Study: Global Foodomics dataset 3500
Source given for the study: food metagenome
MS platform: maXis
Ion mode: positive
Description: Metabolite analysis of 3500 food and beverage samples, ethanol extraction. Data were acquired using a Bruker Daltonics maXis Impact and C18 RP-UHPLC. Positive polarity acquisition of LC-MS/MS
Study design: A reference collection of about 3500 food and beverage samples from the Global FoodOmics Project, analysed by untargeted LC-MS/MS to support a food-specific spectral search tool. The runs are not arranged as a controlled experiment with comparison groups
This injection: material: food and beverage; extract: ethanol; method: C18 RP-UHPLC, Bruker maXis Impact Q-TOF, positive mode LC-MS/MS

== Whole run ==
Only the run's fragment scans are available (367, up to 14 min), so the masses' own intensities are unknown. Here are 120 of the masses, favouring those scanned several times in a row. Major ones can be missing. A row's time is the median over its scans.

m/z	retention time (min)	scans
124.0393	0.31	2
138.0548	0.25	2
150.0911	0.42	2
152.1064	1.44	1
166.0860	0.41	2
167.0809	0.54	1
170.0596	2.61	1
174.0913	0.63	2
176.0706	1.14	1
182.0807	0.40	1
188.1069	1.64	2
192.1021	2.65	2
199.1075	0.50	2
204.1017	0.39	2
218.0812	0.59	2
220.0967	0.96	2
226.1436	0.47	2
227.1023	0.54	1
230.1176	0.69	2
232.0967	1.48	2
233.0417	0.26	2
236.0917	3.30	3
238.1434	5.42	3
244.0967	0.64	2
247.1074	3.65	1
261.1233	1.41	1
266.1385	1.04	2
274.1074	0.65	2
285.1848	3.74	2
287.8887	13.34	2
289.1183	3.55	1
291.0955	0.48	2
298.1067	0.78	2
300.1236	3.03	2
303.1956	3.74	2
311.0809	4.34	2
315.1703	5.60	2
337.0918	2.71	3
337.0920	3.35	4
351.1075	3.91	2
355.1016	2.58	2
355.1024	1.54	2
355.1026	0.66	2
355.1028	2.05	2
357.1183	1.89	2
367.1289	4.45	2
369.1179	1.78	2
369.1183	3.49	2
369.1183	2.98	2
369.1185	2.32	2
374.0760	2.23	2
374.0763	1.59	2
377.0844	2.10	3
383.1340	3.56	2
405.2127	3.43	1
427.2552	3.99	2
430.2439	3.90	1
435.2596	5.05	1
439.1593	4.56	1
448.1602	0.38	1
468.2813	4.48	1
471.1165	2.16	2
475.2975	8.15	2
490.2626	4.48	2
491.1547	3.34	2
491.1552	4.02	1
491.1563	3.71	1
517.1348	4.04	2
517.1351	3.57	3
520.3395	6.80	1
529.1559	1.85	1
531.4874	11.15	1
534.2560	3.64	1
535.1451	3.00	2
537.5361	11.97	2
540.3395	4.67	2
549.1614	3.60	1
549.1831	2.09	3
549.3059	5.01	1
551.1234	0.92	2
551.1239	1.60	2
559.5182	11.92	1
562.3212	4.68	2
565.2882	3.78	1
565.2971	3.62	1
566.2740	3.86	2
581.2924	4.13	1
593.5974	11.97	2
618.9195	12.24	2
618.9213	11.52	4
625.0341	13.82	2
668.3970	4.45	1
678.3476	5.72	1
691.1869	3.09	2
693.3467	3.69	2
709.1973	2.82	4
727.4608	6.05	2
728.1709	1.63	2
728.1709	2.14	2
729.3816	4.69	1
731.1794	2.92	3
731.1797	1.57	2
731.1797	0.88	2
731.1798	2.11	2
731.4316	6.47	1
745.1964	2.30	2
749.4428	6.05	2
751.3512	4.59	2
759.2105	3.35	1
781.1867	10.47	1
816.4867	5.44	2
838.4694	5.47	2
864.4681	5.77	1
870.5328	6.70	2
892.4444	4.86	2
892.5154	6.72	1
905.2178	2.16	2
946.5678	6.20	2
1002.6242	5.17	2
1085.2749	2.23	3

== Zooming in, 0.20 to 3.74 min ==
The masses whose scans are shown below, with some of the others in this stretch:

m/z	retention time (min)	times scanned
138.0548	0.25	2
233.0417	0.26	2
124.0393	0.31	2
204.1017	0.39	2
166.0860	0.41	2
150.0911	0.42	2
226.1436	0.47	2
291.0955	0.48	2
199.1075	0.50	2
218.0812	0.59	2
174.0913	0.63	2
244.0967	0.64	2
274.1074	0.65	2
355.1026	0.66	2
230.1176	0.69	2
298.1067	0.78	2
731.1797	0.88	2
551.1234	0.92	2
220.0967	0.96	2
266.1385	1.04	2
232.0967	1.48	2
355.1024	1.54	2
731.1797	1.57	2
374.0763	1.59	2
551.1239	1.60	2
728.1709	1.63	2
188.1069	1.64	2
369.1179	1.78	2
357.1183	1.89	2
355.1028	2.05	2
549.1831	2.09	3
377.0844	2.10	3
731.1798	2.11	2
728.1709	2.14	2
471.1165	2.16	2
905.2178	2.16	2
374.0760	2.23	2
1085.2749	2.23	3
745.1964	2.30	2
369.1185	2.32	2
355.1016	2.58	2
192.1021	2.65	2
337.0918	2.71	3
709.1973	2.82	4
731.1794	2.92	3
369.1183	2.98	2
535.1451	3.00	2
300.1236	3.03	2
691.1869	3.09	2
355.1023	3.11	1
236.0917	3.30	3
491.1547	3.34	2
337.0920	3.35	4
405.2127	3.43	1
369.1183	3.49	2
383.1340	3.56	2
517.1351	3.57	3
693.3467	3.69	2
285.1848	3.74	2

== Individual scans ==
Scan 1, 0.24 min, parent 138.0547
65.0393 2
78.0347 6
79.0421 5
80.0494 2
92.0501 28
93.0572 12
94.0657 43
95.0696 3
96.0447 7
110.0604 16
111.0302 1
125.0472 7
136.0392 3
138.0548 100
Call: Composition C7H8NO2+; not identified further. (p = 1.00). Class: Pyridines and derivatives.
Fragment ions: 65.0393 C5H5+ (loss of C2H3NO2) | 78.0347 C5H4N+ (loss of C2H4O2) | 79.0421 C5H5N+• | 92.0501 C6H6N+ (loss of CH2O2) | 93.0572 C6H7N+• | 94.0657 C6H8N+ (loss of CO2) | 96.0447 C5H6NO+ (loss of C2H2O) | 110.0604 C6H8NO+ (loss of CO) | 125.0472 C6H7NO2+• | 138.0548 C7H8NO2+ precursor

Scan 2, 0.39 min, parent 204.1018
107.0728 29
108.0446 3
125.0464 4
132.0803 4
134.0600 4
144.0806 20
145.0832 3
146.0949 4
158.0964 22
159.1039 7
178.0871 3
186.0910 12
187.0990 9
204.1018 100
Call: Composition C12H14NO2+; not identified further. (p = 0.99).
Fragment ions: 107.0728 C7H9N+• | 108.0446 C6H6NO+ (loss of C6H8O) | 125.0464 C6H7NO2+• | 132.0803 C9H10N+ (loss of C3H4O2) | 134.0600 C8H8NO+ (loss of C4H6O) | 144.0806 C10H10N+ (loss of C2H4O2) | 158.0964 C11H12N+ (loss of CH2O2) | 159.1039 C11H13N+• | 178.0871 C10H12NO2+ (loss of C2H2) | 186.0910 C12H12NO+ (loss of H2O) | 187.0990 C12H13NO+• | 204.1018 C12H14NO2+ precursor
Structure candidates for C12H13NO2 [M+H]+, most likely first: Cc1ccc(Cc2ccc(CO)o2)cn1 (in silico): 0.11 | none of these: 0.89

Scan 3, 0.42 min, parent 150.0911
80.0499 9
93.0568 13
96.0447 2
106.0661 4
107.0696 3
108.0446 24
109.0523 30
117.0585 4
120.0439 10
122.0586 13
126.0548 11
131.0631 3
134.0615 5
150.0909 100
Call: Composition C9H12NO+; not identified further. (p = 0.99).
Fragment ions: 80.0499 C5H6N+ (loss of C4H6O) | 93.0568 C6H7N+• | 96.0447 C5H6NO+ (loss of C4H6) | 108.0446 C6H6NO+ (loss of C3H6) | 109.0523 C6H7NO+• | 120.0439 C7H6NO+ (loss of C2H6) | 150.0909 C9H12NO+ precursor

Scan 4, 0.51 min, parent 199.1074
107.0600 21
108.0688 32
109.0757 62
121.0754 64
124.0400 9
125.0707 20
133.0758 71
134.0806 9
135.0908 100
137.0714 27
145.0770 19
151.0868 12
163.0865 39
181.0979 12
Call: C9H15N2O3+; most likely C9H14N2O3 as [M+H]+. No structure assigned. (p = 0.98). Class: Diazines.
Fragment ions: 107.0600 C6H7N2+ (loss of C3H8O3) | 108.0688 C6H8N2+• | 109.0757 C6H9N2+ (loss of C3H6O3) | 121.0754 C7H9N2+ (loss of C2H6O3) | 124.0400 C6H6NO2+ (loss of C3H9NO) | 125.0707 C6H9N2O+ (loss of C3H6O2) | 133.0758 C8H9N2+ | 135.0908 C8H11N2+ (loss of CH2O2 + H2O) | 137.0714 C7H9N2O+ (loss of C2H6O2) | 151.0868 C8H11N2O+ (loss of CH4O2) | 163.0865 C9H11N2O+ (loss of 2 H2O) | 181.0979 C9H13N2O2+ (loss of H2O)
Structure candidates for C9H14N2O3 [M+H]+, most likely first: 2-Methyl-3-(2',3',4'-trihydroxybutyl)pyrazine, Cc1nccnc1CC(O)C(O)CO: 0.36 | 4-(6-methylpyrazin-2-yl)butane-1,2,3-triol, Cc1cncc(CC(O)C(O)CO)n1: 0.17 | none of these: 0.47

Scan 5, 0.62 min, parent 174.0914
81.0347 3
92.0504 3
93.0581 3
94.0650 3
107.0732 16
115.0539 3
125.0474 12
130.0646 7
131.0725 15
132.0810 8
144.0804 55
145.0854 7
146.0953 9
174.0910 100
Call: Composition C11H12NO+; not identified further. (p = 0.99).
Fragment ions: 94.0650 C6H8N+ (loss of C5H4O) | 107.0732 C7H9N+• | 115.0539 C9H7+ (loss of C2H5NO) | 130.0646 C9H8N+ (loss of C2H4O) | 131.0725 C9H9N+• | 132.0810 C9H10N+ (loss of C2H2O) | 144.0804 C10H10N+ (loss of CH2O) | 146.0953 C10H12N+ (loss of CO) | 174.0910 C11H12NO+ precursor
Structure candidates, most likely first: C[n+]1cccc(Cc2ccco2)c1 as [M]+ (in silico): 0.06 | 5-(furan-2-ylmethyl)-2-methylpyridine, Cc1ccc(Cc2ccco2)cn1 as [M+H]+: 0.04 | none of these: 0.90

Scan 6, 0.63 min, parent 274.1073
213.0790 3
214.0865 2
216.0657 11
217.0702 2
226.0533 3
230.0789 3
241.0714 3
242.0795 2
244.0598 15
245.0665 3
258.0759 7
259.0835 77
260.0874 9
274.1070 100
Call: C15H16NO4+; most likely C15H15NO4 as [M+H]+. No structure assigned. (p = 0.99).
Fragment ions: 216.0657 C12H10NO3+ (loss of C3H6O) | 244.0598 C13H10NO4+ (loss of C2H6) | 258.0759 C14H12NO4+ (loss of CH4) | 259.0835 C14H13NO4+•

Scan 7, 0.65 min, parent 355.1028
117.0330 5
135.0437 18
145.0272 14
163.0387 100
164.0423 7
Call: Putatively Chlorogenic Acid (C16H18O9, [M+H]+): O=C(C=Cc1ccc(O)c(O)c1)OC1CC(O)(C(=O)O)CC(O)C1O Could also be Cryptochlorogenic acid (O=C(C=Cc1ccc(O)c(O)c1)OC1C(O)CC(O)(C(=O)O)CC1O). (Organic oxygen compounds / Organooxygen compounds).
Fragment ions: 117.0330 C8H5O+ | 135.0437 C8H7O2+ | 163.0387 C9H7O3+

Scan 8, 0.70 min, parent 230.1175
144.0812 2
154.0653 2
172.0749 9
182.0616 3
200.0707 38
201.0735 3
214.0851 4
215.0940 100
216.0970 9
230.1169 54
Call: C14H16NO2+; most likely C14H15NO2 as [M+H]+. No structure assigned. (p = 0.98).
Fragment ions: 172.0749 C11H10NO+ (loss of C3H6O) | 200.0707 C12H10NO2+ (loss of C2H6) | 215.0940 C13H13NO2+• | 230.1169 C14H16NO2+ precursor

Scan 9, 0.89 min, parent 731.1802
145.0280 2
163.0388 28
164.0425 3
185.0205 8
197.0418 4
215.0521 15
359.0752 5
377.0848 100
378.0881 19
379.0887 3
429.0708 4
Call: Composition C32H36NaO18+; not identified further. (p = 1.00). Class: Organooxygen compounds.
Fragment ions: 163.0388 C9H7O3+ | 185.0205 C9H6NaO3+ | 197.0418 C7H10NaO5+ | 215.0521 C7H12NaO6+ | 359.0752 C18H15O8+ | 377.0848 C16H18NaO9+

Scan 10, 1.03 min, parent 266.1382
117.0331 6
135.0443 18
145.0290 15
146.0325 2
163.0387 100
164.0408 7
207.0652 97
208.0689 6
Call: Putatively Caffeoylcholine (C14H20NO4, [M]+): [N+](C)(C)(C)CCOC(=O)C=Cc1ccc(O)c(O)c1.
Fragment ions: 117.0331 C8H5O+ | 135.0443 C8H7O2+ (piece *C=Cc1ccc(O)c(O)c1) | 145.0290 C9H5O2+ | 163.0387 C9H7O3+ caffeoyl acylium | 207.0652 C11H11O4+ (piece *CCOC(=O)C=Cc1ccc(O)c(O)c1)

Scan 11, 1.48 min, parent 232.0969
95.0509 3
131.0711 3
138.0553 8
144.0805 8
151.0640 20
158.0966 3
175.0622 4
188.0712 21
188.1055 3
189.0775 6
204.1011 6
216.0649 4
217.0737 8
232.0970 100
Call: Composition C13H14NO3+; not identified further. (p = 0.99).
Fragment ions: 138.0553 C7H8NO2+ (loss of C6H6O) | 144.0805 C10H10N+ (loss of C3H4O3) | 158.0966 C11H12N+ (loss of C2H2O3) | 175.0622 C10H9NO2+• | 188.0712 C11H10NO2+ (loss of C2H4O) | 204.1011 C12H14NO2+ (loss of CO) | 216.0649 C12H10NO3+ (loss of CH4) | 217.0737 C12H11NO3+• | 232.0970 C13H14NO3+ precursor

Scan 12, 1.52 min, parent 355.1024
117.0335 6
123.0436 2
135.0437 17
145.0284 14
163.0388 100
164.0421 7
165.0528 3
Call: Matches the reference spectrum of Chlorogenic Acid. Formula C16H18O9, ion [M+H]+, structure O=C(C=Cc1ccc(O)c(O)c1)OC1CC(O)(C(=O)O)CC(O)C1O. Could also be Cryptochlorogenic acid (O=C(C=Cc1ccc(O)c(O)c1)OC1C(O)CC(O)(C(=O)O)CC1O). Belongs to Organic oxygen compounds / Organooxygen compounds.
Fragment ions: 117.0335 C8H5O+ | 135.0437 C8H7O2+ | 145.0284 C9H5O2+ | 163.0388 C9H7O3+

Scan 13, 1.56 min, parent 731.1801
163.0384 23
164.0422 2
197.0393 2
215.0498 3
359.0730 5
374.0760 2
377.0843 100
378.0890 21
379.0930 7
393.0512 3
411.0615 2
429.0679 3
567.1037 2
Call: Elutes with scan 12, and the two masses fit one molecule, C16H18O9, as [M+H]+ there and [2M+Na]+ here. That would make the ion C32H36NaO18+.
Fragment ions: 163.0384 C9H7O3+ | 359.0730 C16H16NaO8+ | 377.0843 C16H18NaO9+

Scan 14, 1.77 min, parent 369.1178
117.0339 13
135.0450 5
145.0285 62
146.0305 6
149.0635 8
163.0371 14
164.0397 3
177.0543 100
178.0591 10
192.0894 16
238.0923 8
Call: Level 2: 4-Feruloylquinic acid | C17H20O9 | [M+H]+ | COc1cc(C=CC(=O)OC2C(O)CC(O)(C(=O)O)CC2O)ccc1O Ambiguous: 3-O-Feruloylquinic acid (COc1cc(C=CC(=O)OC2CC(O)(C(=O)O)CC(O)C2O)ccc1O) fits too.
Fragment ions: 117.0339 C8H5O+ | 145.0285 C9H5O2+ | 177.0543 C10H9O3+

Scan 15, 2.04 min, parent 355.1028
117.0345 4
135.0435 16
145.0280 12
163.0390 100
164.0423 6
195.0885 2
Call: Neutral formula C16H18O9 ([M+H]+); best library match Chlorogenic Acid, SMILES O=C(C=Cc1ccc(O)c(O)c1)OC1CC(O)(C(=O)O)CC(O)C1O. Could also be Cryptochlorogenic acid (O=C(C=Cc1ccc(O)c(O)c1)OC1C(O)CC(O)(C(=O)O)CC1O).
Fragment ions: 135.0435 C8H7O2+ | 145.0280 C9H5O2+ | 163.0390 C9H7O3+

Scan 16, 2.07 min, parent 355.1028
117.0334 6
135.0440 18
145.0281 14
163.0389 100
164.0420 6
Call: Neutral formula C16H18O9 ([M+H]+); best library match Chlorogenic Acid, SMILES O=C(C=Cc1ccc(O)c(O)c1)OC1CC(O)(C(=O)O)CC(O)C1O. Ambiguous: Cryptochlorogenic acid (O=C(C=Cc1ccc(O)c(O)c1)OC1C(O)CC(O)(C(=O)O)CC1O) fits too. (Organooxygen compounds).
Fragment ions: 117.0334 C8H5O+ | 135.0440 C8H7O2+ | 145.0281 C9H5O2+ | 163.0389 C9H7O3+

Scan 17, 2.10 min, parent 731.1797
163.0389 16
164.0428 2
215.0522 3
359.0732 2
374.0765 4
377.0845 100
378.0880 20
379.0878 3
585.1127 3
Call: Appears at about the same time as scan 15, and together they fit one molecule, C16H18O9, as [M+H]+ there and [2M+Na]+ here. So this ion is probably C32H36NaO18+.
Fragment ions: 163.0389 C9H7O3+ | 377.0845 C16H18NaO9+

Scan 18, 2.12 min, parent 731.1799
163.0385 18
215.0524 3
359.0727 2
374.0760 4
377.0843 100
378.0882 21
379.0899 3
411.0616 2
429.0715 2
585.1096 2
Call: Appears at about the same time as scan 15, and together they fit one molecule, C16H18O9, as [M+H]+ there and [2M+Na]+ here. That would make the ion C32H36NaO18+.
Fragment ions: 163.0385 C9H7O3+ | 377.0843 C16H18NaO9+

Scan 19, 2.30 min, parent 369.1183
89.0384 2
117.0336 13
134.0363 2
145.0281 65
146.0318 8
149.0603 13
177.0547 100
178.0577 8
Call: 3-O-Feruloylquinic acid, COc1cc(C=CC(=O)OC2CC(O)(C(=O)O)CC(O)C2O)ccc1O or a close isomer (C17H20O9, [M+H]+). (p = 0.96). Class: Organooxygen compounds.
Fragment ions: 117.0336 C8H5O+ | 145.0281 C9H5O2+ | 149.0603 C9H9O2+ | 177.0547 C10H9O3+
Structure candidates for C17H20O9 [M+H]+, most likely first: 3-O-Feruloylquinic acid, COc1cc(C=CC(=O)OC2CC(O)(C(=O)O)CC(O)C2O)ccc1O: 0.34 | COc1ccc(C=CC(=O)OC2CC(O)(C(=O)O)CC(O)C2O)cc1O: 0.08 | 4-Feruloylquinic acid, COc1cc(C=CC(=O)OC2C(O)CC(O)(C(=O)O)CC2O)ccc1O: 0.04 | none of these: 0.54

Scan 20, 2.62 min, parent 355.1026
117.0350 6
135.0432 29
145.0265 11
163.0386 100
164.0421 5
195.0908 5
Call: Neutral formula C16H18O9 ([M+H]+); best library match Chlorogenic Acid, SMILES O=C(C=Cc1ccc(O)c(O)c1)OC1CC(O)(C(=O)O)CC(O)C1O. Ambiguous: Cryptochlorogenic acid (O=C(C=Cc1ccc(O)c(O)c1)OC1C(O)CC(O)(C(=O)O)CC1O) fits too. Belongs to Organic oxygen compounds > Organooxygen compounds.
Fragment ions: 135.0432 C8H7O2+ | 163.0386 C9H7O3+

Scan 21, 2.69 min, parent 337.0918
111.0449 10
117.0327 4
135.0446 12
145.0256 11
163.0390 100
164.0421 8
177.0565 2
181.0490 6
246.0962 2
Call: C16H17O8+; most likely C16H16O8 as [M+H]+. No structure assigned. (p = 0.81). Class: Cinnamic acids and derivatives.
Fragment ions: 111.0449 C6H7O2+ | 135.0446 C8H7O2+ | 163.0390 C9H7O3+ | 181.0490 C9H9O4+
Structure candidates for C16H16O8 [M+H]+, most likely first: Dactylifric acid, O=C(C=Cc1ccc(O)c(O)c1)OC1C=C(C(=O)O)CC(O)C1O: 0.14 | 3-Caffeoylquinic acid lactone, O=C(C=Cc1ccc(O)c(O)c1)OC1CC2(O)CC(OC2=O)C1O: 0.09 | 4-o-caffeoylshikimic acid, O=C(C=Cc1ccc(O)c(O)c1)OC1C(O)C=C(C(=O)O)CC1O: 0.07 | O=C(C=Cc1ccc(O)c(O)c1)OC12CC(O)C(O)C(C1)OC2=O: 0.05 | none of these: 0.65

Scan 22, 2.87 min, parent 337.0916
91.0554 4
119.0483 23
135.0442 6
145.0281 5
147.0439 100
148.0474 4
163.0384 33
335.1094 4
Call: Ion formula probably C16H17O8+. Another ion of the same compound would help confirm this. (p = 0.71).
Fragment ions: 119.0483 C8H7O+ | 135.0442 C8H7O2+ | 145.0281 C9H5O2+ | 147.0439 C9H7O2+ | 163.0384 C9H7O3+

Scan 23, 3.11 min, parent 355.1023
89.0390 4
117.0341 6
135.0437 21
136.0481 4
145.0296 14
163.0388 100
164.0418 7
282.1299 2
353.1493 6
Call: [M+H]+ of Chlorogenic Acid (C16H18O9); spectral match. OC1CC(O)(C(=O)O)CC(OC(=O)C=Cc2ccc(O)c(O)c2)C1O Alternative with the same formula: Cryptochlorogenic acid (O=C(C=Cc1ccc(O)c(O)c1)OC1C(O)CC(O)(C(=O)O)CC1O). Class: Organooxygen compounds.
Fragment ions: 89.0390 C7H5+ | 117.0341 C8H5O+ | 135.0437 C8H7O2+ | 163.0388 C9H7O3+

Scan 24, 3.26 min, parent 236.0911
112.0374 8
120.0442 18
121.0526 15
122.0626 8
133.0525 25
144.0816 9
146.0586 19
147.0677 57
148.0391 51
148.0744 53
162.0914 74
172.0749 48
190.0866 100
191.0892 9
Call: C12H14NO4+; most likely C12H13NO4 as [M+H]+. No structure assigned. (p = 0.95).
Fragment ions: 120.0442 C7H6NO+ | 121.0526 C7H7NO+• | 133.0525 C8H7NO+• | 144.0816 C10H10N+ (loss of C2H4O4) | 147.0677 C9H9NO+• | 148.0391 C8H6NO2+ (loss of C4H8O2) | 162.0914 C10H12NO+ (loss of C2H2O3) | 172.0749 C11H10NO+ (loss of CH2O2 + H2O) | 190.0866 C11H12NO2+ (loss of CH2O2)

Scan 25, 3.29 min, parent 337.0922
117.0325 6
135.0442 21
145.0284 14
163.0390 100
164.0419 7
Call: C16H17O8+; most likely C16H16O8 as [M+H]+. No structure assigned. (p = 0.81). Class: Cinnamic acids and derivatives.
Fragment ions: 117.0325 C8H5O+ | 135.0442 C8H7O2+ | 145.0284 C9H5O2+ | 163.0390 C9H7O3+
Structure candidates for C16H16O8 [M+H]+, most likely first: Dactylifric acid, O=C(C=Cc1ccc(O)c(O)c1)OC1C=C(C(=O)O)CC(O)C1O: 0.14 | 3-Caffeoylquinic acid lactone, O=C(C=Cc1ccc(O)c(O)c1)OC1CC2(O)CC(OC2=O)C1O: 0.09 | 4-o-caffeoylshikimic acid, O=C(C=Cc1ccc(O)c(O)c1)OC1C(O)C=C(C(=O)O)CC1O: 0.07 | O=C(C=Cc1ccc(O)c(O)c1)OC12CC(O)C(O)C(C1)OC2=O: 0.05 | none of these: 0.65

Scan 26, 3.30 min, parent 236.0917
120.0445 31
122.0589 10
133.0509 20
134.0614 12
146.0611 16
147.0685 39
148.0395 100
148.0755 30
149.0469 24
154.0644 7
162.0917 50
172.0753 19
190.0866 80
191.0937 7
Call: C12H14NO4+; most likely C12H13NO4 as [M+H]+. No structure assigned. (p = 0.98).
Fragment ions: 120.0445 C7H6NO+ | 147.0685 C9H9NO+• | 148.0395 C8H6NO2+ (loss of C4H8O2) | 148.0755 C9H10NO+ (loss of C3H4O3) | 149.0469 C8H7NO2+• | 154.0644 C11H8N+ | 162.0917 C10H12NO+ (loss of C2H2O3) | 172.0753 C11H10NO+ (loss of CH2O2 + H2O) | 190.0866 C11H12NO2+ (loss of CH2O2)

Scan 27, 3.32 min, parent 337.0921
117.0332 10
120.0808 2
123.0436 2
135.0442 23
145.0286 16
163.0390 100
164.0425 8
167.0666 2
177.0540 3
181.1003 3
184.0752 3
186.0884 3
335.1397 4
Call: Composition C16H17O8+; not identified further. (p = 1.00). Class: Cinnamic acids and derivatives.
Fragment ions: 117.0332 C8H5O+ | 135.0442 C8H7O2+ | 145.0286 C9H5O2+ | 163.0390 C9H7O3+

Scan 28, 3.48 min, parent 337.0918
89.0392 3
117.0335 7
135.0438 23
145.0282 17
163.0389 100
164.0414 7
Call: C16H17O8+; most likely C16H16O8 as [M+H]+. No structure assigned. (p = 0.81). Class: Cinnamic acids and derivatives.
Fragment ions: 117.0335 C8H5O+ | 135.0438 C8H7O2+ | 145.0282 C9H5O2+ | 163.0389 C9H7O3+
Structure candidates for C16H16O8 [M+H]+, most likely first: Dactylifric acid, O=C(C=Cc1ccc(O)c(O)c1)OC1C=C(C(=O)O)CC(O)C1O: 0.14 | 3-Caffeoylquinic acid lactone, O=C(C=Cc1ccc(O)c(O)c1)OC1CC2(O)CC(OC2=O)C1O: 0.09 | 4-o-caffeoylshikimic acid, O=C(C=Cc1ccc(O)c(O)c1)OC1C(O)C=C(C(=O)O)CC1O: 0.07 | O=C(C=Cc1ccc(O)c(O)c1)OC12CC(O)C(O)C(C1)OC2=O: 0.05 | none of these: 0.65

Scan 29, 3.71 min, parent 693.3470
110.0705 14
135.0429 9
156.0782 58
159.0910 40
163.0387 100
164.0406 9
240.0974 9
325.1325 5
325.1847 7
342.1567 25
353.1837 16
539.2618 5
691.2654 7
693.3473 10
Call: C33H45N10O7+; most likely C33H44N10O7 as [M+H]+. No structure assigned. (p = 0.91).
Fragment ions: 110.0705 C5H8N3+ | 159.0910 C10H11N2+ | 163.0387 C9H7O3+ | 240.0974 C10H14N3O4+ | 325.1847 C11H21N10O2+ | 342.1567 C17H20N5O3+ | 353.1837 C17H21N8O+ | 539.2618 C27H35N6O6+ | 693.3473 C33H45N10O7+ precursor

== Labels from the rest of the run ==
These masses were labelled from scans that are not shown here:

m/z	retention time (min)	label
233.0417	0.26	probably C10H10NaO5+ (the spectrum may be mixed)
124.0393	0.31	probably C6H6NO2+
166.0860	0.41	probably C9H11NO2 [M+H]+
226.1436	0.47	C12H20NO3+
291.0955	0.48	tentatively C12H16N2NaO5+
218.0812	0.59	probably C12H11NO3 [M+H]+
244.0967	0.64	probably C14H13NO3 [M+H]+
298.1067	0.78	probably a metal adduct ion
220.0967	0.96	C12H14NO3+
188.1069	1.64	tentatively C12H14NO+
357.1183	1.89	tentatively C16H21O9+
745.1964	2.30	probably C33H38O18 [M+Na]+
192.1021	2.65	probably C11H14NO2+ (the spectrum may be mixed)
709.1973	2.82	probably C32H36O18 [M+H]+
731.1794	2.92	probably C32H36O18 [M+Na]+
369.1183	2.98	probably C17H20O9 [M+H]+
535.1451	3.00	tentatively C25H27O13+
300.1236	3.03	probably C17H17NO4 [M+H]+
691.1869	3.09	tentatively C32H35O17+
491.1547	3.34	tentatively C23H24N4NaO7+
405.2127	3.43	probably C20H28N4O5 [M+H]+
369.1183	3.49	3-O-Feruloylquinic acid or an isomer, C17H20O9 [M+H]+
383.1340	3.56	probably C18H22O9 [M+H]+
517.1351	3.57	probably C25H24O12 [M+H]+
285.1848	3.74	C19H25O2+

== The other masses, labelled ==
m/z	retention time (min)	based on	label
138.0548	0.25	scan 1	C7H8NO2+
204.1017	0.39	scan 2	C12H14NO2+
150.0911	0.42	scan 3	C9H12NO+
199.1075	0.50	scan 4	probably C9H14N2O3 [M+H]+
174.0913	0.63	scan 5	C11H12NO+
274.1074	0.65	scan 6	probably C15H15NO4 [M+H]+
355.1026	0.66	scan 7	putatively Chlorogenic Acid or an isomer, C16H18O9 [M+H]+
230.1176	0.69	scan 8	probably C14H15NO2 [M+H]+
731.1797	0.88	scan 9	C32H36NaO18+
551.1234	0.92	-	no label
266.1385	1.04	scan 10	putatively Caffeoylcholine, C14H20NO4 [M]+
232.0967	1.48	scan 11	C13H14NO3+
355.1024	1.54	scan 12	putatively Chlorogenic Acid or an isomer, C16H18O9 [M+H]+
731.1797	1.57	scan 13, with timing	probably [2M+Na]+ of the molecule that gives 355.1024 (putatively Chlorogenic Acid or an isomer)
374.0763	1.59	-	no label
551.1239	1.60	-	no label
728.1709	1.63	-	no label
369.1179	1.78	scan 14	putatively 4-Feruloylquinic acid or an isomer, C17H20O9 [M+H]+
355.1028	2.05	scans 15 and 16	putatively Chlorogenic Acid or an isomer, C16H18O9 [M+H]+
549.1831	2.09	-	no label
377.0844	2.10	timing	probably [M+Na]+ of the molecule that gives 355.1028 (putatively Chlorogenic Acid or an isomer)
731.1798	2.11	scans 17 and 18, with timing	probably [2M+Na]+ of the molecule that gives 355.1028 (putatively Chlorogenic Acid or an isomer)
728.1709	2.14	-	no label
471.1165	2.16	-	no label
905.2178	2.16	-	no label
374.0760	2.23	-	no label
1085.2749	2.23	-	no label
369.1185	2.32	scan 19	3-O-Feruloylquinic acid or an isomer, C17H20O9 [M+H]+
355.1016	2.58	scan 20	putatively Chlorogenic Acid or an isomer, C16H18O9 [M+H]+
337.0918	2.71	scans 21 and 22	probably C16H16O8 [M+H]+
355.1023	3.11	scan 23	putatively Chlorogenic Acid or an isomer, C16H18O9 [M+H]+
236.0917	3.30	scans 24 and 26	probably C12H13NO4 [M+H]+
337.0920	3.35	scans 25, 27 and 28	probably C16H16O8 [M+H]+
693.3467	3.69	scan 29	probably C33H44N10O7 [M+H]+

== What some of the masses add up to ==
- At 1.54 min, 2 masses probably come from one molecule, putatively Chlorogenic Acid or an isomer (C16H18O9): 355.1024 [M+H]+ and 731.1797 [2M+Na]+.
- At 2.05 min, 3 masses probably come from one molecule, putatively Chlorogenic Acid or an isomer (C16H18O9): 355.1028 [M+H]+, 377.0844 [M+Na]+ and 731.1798 [2M+Na]+.